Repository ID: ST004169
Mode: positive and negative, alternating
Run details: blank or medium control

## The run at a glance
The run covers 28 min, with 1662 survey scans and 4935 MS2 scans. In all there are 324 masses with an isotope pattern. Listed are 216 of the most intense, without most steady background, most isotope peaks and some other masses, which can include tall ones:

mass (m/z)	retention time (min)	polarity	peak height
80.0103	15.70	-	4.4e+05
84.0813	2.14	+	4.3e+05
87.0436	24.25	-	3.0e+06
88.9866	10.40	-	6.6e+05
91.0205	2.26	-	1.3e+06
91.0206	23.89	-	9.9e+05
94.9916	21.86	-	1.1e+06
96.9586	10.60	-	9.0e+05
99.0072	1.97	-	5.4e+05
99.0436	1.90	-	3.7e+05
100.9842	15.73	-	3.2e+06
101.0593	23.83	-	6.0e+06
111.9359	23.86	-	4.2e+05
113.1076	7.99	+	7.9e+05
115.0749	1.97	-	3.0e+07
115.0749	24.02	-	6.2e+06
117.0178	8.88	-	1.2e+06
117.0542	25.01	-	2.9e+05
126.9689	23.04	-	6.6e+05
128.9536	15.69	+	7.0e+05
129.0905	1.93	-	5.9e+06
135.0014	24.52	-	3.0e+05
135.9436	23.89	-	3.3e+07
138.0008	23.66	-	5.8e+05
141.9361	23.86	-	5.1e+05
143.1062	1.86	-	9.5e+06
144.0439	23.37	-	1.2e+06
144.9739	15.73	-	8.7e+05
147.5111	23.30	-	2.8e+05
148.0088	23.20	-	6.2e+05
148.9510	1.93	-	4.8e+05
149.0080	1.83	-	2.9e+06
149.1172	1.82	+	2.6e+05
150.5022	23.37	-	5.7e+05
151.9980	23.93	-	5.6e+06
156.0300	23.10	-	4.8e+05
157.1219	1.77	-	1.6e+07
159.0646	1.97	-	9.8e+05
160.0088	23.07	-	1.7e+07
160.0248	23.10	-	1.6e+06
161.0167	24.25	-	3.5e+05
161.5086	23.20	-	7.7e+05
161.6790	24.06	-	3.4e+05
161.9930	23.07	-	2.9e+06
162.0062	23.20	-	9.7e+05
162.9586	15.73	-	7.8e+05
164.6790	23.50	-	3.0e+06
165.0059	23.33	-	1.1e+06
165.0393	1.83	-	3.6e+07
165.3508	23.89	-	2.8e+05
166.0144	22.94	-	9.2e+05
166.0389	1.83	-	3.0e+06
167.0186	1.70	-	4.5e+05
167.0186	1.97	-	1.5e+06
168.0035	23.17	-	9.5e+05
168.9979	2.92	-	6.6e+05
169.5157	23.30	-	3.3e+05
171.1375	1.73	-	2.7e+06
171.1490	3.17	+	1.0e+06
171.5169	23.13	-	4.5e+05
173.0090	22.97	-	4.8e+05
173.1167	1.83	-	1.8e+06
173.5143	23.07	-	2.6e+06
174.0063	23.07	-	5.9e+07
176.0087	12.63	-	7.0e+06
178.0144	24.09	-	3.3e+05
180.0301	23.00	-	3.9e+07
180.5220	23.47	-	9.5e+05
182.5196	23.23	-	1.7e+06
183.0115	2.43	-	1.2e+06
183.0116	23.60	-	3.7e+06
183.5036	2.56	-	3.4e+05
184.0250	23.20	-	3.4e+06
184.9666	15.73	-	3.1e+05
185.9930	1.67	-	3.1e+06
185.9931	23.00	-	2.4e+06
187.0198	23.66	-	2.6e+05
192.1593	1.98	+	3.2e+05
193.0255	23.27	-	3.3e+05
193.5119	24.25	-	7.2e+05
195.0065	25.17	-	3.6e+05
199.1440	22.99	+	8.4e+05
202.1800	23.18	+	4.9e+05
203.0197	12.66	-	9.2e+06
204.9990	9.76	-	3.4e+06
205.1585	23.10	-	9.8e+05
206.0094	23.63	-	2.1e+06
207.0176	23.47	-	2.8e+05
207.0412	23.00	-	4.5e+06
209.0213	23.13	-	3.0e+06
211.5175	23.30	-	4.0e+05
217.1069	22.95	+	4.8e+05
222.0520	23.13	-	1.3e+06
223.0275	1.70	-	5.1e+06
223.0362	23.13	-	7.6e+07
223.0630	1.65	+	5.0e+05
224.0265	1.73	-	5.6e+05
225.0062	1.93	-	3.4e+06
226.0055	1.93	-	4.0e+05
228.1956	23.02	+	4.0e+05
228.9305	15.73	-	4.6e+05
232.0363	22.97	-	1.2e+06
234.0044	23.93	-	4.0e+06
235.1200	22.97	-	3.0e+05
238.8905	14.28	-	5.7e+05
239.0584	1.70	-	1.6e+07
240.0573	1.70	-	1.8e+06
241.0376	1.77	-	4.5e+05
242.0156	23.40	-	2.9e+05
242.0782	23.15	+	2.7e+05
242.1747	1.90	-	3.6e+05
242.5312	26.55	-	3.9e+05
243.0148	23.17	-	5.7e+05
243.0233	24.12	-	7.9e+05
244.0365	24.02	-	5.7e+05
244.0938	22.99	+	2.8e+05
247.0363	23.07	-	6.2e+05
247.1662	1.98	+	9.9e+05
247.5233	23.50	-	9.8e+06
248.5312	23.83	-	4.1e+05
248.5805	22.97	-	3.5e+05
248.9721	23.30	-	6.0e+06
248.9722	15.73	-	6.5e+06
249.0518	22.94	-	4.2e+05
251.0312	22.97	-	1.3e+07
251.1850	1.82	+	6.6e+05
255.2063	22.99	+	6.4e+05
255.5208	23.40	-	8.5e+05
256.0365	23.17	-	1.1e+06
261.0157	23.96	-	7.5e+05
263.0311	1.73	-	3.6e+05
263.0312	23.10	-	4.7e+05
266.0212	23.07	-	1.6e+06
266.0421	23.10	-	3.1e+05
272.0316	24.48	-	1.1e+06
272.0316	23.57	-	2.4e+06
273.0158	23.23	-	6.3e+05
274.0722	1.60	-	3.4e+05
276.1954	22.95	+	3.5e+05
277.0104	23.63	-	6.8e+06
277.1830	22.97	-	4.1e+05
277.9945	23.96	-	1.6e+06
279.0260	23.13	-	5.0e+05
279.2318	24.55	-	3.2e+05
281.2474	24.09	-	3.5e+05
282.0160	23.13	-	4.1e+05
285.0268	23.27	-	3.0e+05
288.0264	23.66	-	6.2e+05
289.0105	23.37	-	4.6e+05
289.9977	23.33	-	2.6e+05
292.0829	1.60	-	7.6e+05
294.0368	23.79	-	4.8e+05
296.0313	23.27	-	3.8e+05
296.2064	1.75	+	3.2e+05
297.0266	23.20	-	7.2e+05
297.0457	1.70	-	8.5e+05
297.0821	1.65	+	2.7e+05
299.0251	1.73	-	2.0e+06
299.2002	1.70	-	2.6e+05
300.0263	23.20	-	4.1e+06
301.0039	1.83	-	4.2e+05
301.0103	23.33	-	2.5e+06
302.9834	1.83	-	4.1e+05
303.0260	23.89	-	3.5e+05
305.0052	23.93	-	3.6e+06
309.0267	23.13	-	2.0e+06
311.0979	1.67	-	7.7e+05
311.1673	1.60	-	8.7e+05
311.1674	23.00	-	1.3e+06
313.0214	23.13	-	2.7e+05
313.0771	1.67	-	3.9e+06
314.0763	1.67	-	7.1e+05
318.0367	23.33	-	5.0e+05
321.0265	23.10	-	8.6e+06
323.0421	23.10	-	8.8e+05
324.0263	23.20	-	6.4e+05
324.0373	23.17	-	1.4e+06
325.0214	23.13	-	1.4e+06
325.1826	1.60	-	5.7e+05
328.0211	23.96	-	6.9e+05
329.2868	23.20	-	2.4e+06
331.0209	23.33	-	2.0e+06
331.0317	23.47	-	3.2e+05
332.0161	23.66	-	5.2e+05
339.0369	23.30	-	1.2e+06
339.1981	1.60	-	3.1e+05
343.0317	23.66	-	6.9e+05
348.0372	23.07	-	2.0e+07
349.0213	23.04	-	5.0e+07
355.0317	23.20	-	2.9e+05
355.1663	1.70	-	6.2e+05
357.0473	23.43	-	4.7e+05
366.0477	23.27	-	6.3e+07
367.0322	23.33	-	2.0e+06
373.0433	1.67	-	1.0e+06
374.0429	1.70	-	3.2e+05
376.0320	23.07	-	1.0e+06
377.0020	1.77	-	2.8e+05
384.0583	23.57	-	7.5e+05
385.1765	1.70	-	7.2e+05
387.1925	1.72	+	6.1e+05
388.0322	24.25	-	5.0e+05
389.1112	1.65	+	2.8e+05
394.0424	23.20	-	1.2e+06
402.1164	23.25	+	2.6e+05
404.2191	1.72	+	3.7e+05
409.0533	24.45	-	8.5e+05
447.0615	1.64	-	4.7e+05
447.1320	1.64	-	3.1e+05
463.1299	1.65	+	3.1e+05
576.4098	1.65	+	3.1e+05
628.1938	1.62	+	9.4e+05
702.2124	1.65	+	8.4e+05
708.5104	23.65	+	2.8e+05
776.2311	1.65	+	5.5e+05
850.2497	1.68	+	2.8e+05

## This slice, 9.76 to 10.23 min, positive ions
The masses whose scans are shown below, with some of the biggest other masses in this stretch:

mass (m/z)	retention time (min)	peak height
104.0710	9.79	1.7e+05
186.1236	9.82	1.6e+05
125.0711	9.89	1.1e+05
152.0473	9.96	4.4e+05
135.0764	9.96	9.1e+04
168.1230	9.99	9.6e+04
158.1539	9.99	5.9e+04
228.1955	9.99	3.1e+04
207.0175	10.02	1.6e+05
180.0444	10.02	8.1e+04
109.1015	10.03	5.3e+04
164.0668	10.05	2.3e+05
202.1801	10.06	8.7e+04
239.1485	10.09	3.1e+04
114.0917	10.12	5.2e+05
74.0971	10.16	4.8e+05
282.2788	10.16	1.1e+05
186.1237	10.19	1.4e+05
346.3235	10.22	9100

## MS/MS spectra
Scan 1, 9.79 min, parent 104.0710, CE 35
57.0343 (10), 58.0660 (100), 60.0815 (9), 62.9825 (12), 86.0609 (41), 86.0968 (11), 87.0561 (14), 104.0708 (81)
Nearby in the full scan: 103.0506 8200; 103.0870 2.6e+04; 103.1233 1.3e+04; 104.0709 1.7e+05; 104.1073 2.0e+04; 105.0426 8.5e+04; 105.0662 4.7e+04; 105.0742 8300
[M+H]+ of C4H9NO2; a weak lead is 3-aminoisobutanoic acid, CC(CN)C(=O)O or something close to it.
Possible structures for C4H9NO2 [M+H]+ (probability): 3-aminoisobutanoic acid, CC(CN)C(=O)O, p=34%; something else, p=66%
Fragment ions: m/z 57.0343 C3H5O+ (loss of CH5NO); m/z 58.0660 C3H8N+ (loss of CH2O2); m/z 60.0815 C3H10N+ (loss of CO2); m/z 86.0609 C4H8NO+ (loss of H2O); m/z 104.0708 C4H10NO2+ precursor

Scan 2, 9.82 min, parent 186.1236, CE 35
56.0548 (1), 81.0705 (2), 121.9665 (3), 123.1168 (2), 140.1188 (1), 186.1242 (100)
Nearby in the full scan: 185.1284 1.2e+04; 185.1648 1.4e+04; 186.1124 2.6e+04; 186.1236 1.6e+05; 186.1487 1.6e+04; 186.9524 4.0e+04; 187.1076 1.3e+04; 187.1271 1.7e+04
Tentative composition C8H16N3O2+. Another ion of the same compound would help confirm this.

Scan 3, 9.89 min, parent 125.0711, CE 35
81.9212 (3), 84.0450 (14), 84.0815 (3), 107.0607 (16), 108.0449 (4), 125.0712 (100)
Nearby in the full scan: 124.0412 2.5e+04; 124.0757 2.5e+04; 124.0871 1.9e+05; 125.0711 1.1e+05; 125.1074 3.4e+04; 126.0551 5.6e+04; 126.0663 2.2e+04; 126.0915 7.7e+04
Ion formula C6H9N2O+; adduct and structure open.
Fragment ions: m/z 84.0450 C4H6NO+ (loss of C2H3N); m/z 107.0607 C6H7N2+ (loss of H2O); m/z 108.0449 C6H6NO+ (loss of NH3); m/z 125.0712 C6H9N2O+ precursor

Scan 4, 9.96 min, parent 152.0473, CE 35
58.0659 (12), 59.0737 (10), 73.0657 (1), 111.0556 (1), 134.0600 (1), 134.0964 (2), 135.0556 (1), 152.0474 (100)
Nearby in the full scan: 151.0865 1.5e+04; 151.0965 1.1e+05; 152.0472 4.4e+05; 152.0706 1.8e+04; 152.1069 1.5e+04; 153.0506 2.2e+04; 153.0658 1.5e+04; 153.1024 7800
C6H11KNO+; most likely C6H11NO as [M+K]+. No structure assigned. Another ion of the same compound would help confirm this.
Fragment ions: m/z 58.0659 C3H8N+ (loss of C3H3KO); m/z 73.0657 C4H9O+ (loss of C2H2KN); m/z 152.0474 C6H11KNO+ precursor

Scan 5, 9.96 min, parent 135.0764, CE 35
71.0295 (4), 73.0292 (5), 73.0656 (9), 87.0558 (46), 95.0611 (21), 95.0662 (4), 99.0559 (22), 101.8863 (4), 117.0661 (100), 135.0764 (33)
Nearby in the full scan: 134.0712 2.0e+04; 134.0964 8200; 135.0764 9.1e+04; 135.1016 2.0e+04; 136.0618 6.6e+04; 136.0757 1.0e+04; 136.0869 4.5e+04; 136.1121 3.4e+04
C4H11N2O3+; most likely C4H10N2O3 as [M+H]+. No structure assigned.
Fragment ions: m/z 73.0292 C3H5O2+ (loss of CH6N2O); m/z 87.0558 C3H7N2O+ (loss of CH4O2); m/z 99.0559 C4H7N2O+ (loss of 2 H2O); m/z 117.0661 C4H9N2O2+ (loss of H2O); m/z 135.0764 C4H11N2O3+ precursor

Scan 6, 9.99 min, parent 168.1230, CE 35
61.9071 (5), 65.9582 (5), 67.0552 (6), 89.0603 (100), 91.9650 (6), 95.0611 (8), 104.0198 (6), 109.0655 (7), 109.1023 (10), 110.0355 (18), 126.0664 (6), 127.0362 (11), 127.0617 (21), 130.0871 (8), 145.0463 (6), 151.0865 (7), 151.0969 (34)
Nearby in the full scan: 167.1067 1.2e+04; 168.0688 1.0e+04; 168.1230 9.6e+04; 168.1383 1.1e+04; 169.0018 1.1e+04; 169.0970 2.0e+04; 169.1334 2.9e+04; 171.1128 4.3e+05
[M+NH4]+ of C6H14O4; a weak lead is Triethylene glycol, OCCOCCOCCO or something close to it.
Possible structures for C6H14O4 [M+NH4]+ (probability): Triethylene glycol, OCCOCCOCCO, p=49%; something else, p=51%
Fragment ions: m/z 67.0552 C5H7+; m/z 89.0603 C4H9O2+; m/z 151.0969 C6H15O4+ (loss of NH3)

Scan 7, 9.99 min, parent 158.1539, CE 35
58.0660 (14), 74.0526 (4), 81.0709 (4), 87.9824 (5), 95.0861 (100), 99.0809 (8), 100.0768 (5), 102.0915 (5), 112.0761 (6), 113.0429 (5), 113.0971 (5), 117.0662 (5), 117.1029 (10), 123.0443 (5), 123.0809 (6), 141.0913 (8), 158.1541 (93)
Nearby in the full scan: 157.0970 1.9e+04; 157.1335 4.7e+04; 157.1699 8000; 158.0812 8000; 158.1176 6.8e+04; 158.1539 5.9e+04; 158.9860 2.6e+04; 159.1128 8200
C9H20NO+; most likely C9H19NO as [M+H]+. No structure assigned. The spectrum may be mixed.
Fragment ions: m/z 58.0660 C3H8N+; m/z 81.0709 C6H9+; m/z 95.0861 C7H11+; m/z 99.0809 C6H11O+ (loss of C3H9N); m/z 100.0768 C5H10NO+ (loss of C4H10); m/z 102.0915 C5H12NO+ (loss of C4H8); m/z 113.0971 C7H13O+ (loss of C2H7N); m/z 158.1541 C9H20NO+ precursor

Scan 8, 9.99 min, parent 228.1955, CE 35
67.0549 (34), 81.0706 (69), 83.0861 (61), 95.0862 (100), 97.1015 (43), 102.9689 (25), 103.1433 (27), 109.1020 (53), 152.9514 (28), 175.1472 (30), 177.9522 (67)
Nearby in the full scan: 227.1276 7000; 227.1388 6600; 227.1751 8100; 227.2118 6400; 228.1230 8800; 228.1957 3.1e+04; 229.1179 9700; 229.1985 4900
Ion formula C13H26NO2+; adduct and structure open. A better scan would help confirm this.
Fragment ions: m/z 67.0549 C5H7+; m/z 81.0706 C6H9+; m/z 83.0861 C6H11+; m/z 95.0862 C7H11+; m/z 97.1015 C7H13+; m/z 109.1020 C8H13+; m/z 175.1472 C13H19+ (loss of 2 H2O + NH3)

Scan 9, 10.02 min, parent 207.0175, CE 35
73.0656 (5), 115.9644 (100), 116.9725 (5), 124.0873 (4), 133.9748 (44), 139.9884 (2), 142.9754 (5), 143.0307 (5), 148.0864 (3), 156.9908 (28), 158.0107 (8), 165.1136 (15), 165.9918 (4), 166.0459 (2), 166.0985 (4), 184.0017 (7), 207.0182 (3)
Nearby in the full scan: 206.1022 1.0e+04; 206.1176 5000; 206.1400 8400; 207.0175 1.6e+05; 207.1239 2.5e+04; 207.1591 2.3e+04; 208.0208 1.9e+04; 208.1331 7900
Reads as inorganic or metal-containing ion.

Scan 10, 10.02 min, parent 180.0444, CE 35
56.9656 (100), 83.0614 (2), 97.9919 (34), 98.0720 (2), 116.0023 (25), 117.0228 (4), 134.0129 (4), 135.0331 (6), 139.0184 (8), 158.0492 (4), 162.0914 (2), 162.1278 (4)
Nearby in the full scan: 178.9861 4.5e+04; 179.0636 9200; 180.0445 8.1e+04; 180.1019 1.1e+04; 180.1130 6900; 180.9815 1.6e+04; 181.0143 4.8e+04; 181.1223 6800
Probably not a sample metabolite as such: calcium adduct ion, CaC6H10N3O+.

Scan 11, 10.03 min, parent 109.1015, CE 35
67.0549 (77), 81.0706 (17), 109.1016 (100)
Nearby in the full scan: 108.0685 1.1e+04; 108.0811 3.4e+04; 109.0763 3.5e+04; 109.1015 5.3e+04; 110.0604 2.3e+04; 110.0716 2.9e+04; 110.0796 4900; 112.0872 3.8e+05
Ion formula C8H13+; adduct and structure open.
Fragment ions: m/z 67.0549 C5H7+ (loss of C3H6); m/z 81.0706 C6H9+ (loss of C2H4); m/z 109.1016 C8H13+ precursor

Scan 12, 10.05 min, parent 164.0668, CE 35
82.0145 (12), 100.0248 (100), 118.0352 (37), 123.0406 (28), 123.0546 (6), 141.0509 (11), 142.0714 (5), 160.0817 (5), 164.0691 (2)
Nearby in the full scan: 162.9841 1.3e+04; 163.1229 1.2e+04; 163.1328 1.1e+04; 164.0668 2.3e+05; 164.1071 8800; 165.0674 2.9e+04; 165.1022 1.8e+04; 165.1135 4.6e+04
Probably not a sample metabolite as such: magnesium adduct ion, MgC6H10N3O+.

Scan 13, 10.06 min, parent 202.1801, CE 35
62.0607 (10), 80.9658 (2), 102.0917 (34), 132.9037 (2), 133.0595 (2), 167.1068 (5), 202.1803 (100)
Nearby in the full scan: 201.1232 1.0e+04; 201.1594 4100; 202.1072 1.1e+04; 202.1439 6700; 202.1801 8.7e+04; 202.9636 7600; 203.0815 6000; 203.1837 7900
Likely 4-Hydroxy-1-(2-hydroxyethyl)-2,2,6,6-tetramethylpiperidine, CC1(C)CC(O)CC(C)(C)N1CCO or a close isomer (C11H23NO2, [M+H]+).
Possible structures for C11H23NO2 [M+H]+ (probability): 4-Hydroxy-1-(2-hydroxyethyl)-2,2,6,6-tetramethylpiperidine, CC1(C)CC(O)CC(C)(C)N1CCO, p=28%; something else, p=72%
Fragment ions: m/z 62.0607 C2H8NO+; m/z 102.0917 C5H12NO+; m/z 202.1803 C11H24NO2+ precursor

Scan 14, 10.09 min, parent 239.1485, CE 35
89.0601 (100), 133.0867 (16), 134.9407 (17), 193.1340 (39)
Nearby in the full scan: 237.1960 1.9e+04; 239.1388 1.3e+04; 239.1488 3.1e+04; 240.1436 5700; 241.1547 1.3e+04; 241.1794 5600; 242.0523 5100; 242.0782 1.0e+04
[M+H]+ of C10H22O6; best candidate, uncertain: pentaethylene glycol, OCCOCCOCCOCCOCCO.
Possible structures for C10H22O6 [M+H]+ (probability): pentaethylene glycol, OCCOCCOCCOCCOCCO, p=54%; something else, p=46%
Fragment ions: m/z 89.0601 C4H9O2+; m/z 133.0867 C6H13O3+

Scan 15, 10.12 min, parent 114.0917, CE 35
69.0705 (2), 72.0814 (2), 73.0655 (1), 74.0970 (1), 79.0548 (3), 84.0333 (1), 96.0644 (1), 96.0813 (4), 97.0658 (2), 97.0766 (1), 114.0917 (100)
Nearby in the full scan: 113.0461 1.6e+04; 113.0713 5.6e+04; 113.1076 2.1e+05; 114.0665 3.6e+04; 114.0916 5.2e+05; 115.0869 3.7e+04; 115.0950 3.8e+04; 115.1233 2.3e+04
[M+H]+ of C6H11NO; best candidate, uncertain: Caprolactam, OC1=NCCCCC1.
Possible structures for C6H11NO [M+H]+ (probability): Caprolactam, OC1=NCCCCC1, p=69%; something else, p=31%
Fragment ions: m/z 69.0705 C5H9+ (loss of CH3NO); m/z 72.0814 C4H10N+ (loss of C2H2O); m/z 73.0655 C4H9O+ (loss of C2H3N); m/z 79.0548 C6H7+ (loss of H2O + NH3); m/z 96.0813 C6H10N+ (loss of H2O); m/z 97.0658 C6H9O+ (loss of NH3); m/z 114.0917 C6H12NO+ precursor

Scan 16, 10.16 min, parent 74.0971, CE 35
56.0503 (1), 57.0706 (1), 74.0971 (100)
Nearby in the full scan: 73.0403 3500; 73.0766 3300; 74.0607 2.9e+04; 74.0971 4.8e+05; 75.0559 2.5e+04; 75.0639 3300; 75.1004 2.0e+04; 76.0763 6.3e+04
Tentative composition C4H12N+.
Fragment ions: m/z 57.0706 C4H9+ (loss of NH3); m/z 74.0971 C4H12N+ precursor

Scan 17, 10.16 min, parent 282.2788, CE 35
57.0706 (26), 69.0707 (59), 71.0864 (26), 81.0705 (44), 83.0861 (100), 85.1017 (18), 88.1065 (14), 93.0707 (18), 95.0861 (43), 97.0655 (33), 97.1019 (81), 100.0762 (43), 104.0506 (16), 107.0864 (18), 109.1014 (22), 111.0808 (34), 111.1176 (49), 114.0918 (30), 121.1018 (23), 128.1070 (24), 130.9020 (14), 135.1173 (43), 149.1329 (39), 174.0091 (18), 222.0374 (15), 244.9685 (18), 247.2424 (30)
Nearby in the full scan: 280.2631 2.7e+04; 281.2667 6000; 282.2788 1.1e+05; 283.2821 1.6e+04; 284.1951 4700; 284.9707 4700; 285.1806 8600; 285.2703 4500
C18H36NO+; most likely C18H35NO as [M+H]+. No structure assigned. Class: Fatty Acyls.
Fragment ions: m/z 57.0706 C4H9+; m/z 69.0707 C5H9+; m/z 71.0864 C5H11+; m/z 81.0705 C6H9+; m/z 83.0861 C6H11+; m/z 85.1017 C6H13+; m/z 93.0707 C7H9+; m/z 95.0861 C7H11+; m/z 97.0655 C6H9O+; m/z 97.1019 C7H13+; m/z 100.0762 C5H10NO+; m/z 107.0864 C8H11+; m/z 109.1014 C8H13+; m/z 111.0808 C7H11O+; m/z 111.1176 C8H15+; m/z 114.0918 C6H12NO+; m/z 121.1018 C9H13+; m/z 128.1070 C7H14NO+; m/z 135.1173 C10H15+; m/z 149.1329 C11H17+; m/z 247.2424 C18H31+ (loss of H2O + NH3)

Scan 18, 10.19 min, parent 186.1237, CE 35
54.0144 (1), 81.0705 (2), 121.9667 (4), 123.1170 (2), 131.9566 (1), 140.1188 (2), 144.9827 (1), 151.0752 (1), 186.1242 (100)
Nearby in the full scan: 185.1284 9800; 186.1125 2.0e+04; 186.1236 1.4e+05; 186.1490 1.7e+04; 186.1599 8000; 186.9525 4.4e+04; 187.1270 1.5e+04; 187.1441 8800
Tentative composition C8H16N3O2+. Another ion of the same compound would help confirm this.

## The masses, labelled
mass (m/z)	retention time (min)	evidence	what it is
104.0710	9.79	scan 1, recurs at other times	tentatively 3-aminoisobutanoic acid or an isomer, C4H9NO2 [M+H]+ (perhaps background, or a peak's tail)
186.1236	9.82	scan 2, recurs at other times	tentatively C8H16N3O2+ (perhaps background, or a peak's tail)
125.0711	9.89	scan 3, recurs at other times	C6H9N2O+ (perhaps background, or a peak's tail)
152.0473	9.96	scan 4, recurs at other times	probably C6H11NO [M+K]+ (perhaps background, or a peak's tail)
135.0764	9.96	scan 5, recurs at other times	probably C4H10N2O3 [M+H]+ (perhaps background, or a peak's tail)
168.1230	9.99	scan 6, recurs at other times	tentatively Triethylene glycol or an isomer, C6H14O4 [M+NH4]+, usually a lab contaminant (perhaps background, or a peak's tail)
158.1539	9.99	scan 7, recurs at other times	probably C9H19NO [M+H]+ (the spectrum may be mixed) (perhaps background, or a peak's tail)
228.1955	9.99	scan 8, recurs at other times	probably C13H26NO2+ (perhaps background, or a peak's tail)
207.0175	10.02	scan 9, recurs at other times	probably an inorganic or metal-containing ion (perhaps background, or a peak's tail)
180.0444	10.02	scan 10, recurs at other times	probably a calcium adduct ion (perhaps background, or a peak's tail)
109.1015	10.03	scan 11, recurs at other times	C8H13+ (perhaps background, or a peak's tail)
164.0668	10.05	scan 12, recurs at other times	probably a magnesium adduct ion (perhaps background, or a peak's tail)
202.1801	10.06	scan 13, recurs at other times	likely 4-Hydroxy-1-(2-hydroxyethyl)-2,2,6,6-tetramethylpiperidine or an isomer, C11H23NO2 [M+H]+, usually a lab contaminant (perhaps background, or a peak's tail)
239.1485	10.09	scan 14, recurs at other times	tentatively pentaethylene glycol, C10H22O6 [M+H]+, usually a lab contaminant (perhaps background, or a peak's tail)
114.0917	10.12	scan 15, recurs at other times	tentatively Caprolactam, C6H11NO [M+H]+, usually a lab contaminant (perhaps background, or a peak's tail)
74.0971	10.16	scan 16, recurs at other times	tentatively C4H12N+ (perhaps background, or a peak's tail)
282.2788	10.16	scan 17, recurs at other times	probably C18H35NO [M+H]+ (perhaps background, or a peak's tail)
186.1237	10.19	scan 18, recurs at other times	tentatively C8H16N3O2+ (perhaps background, or a peak's tail)
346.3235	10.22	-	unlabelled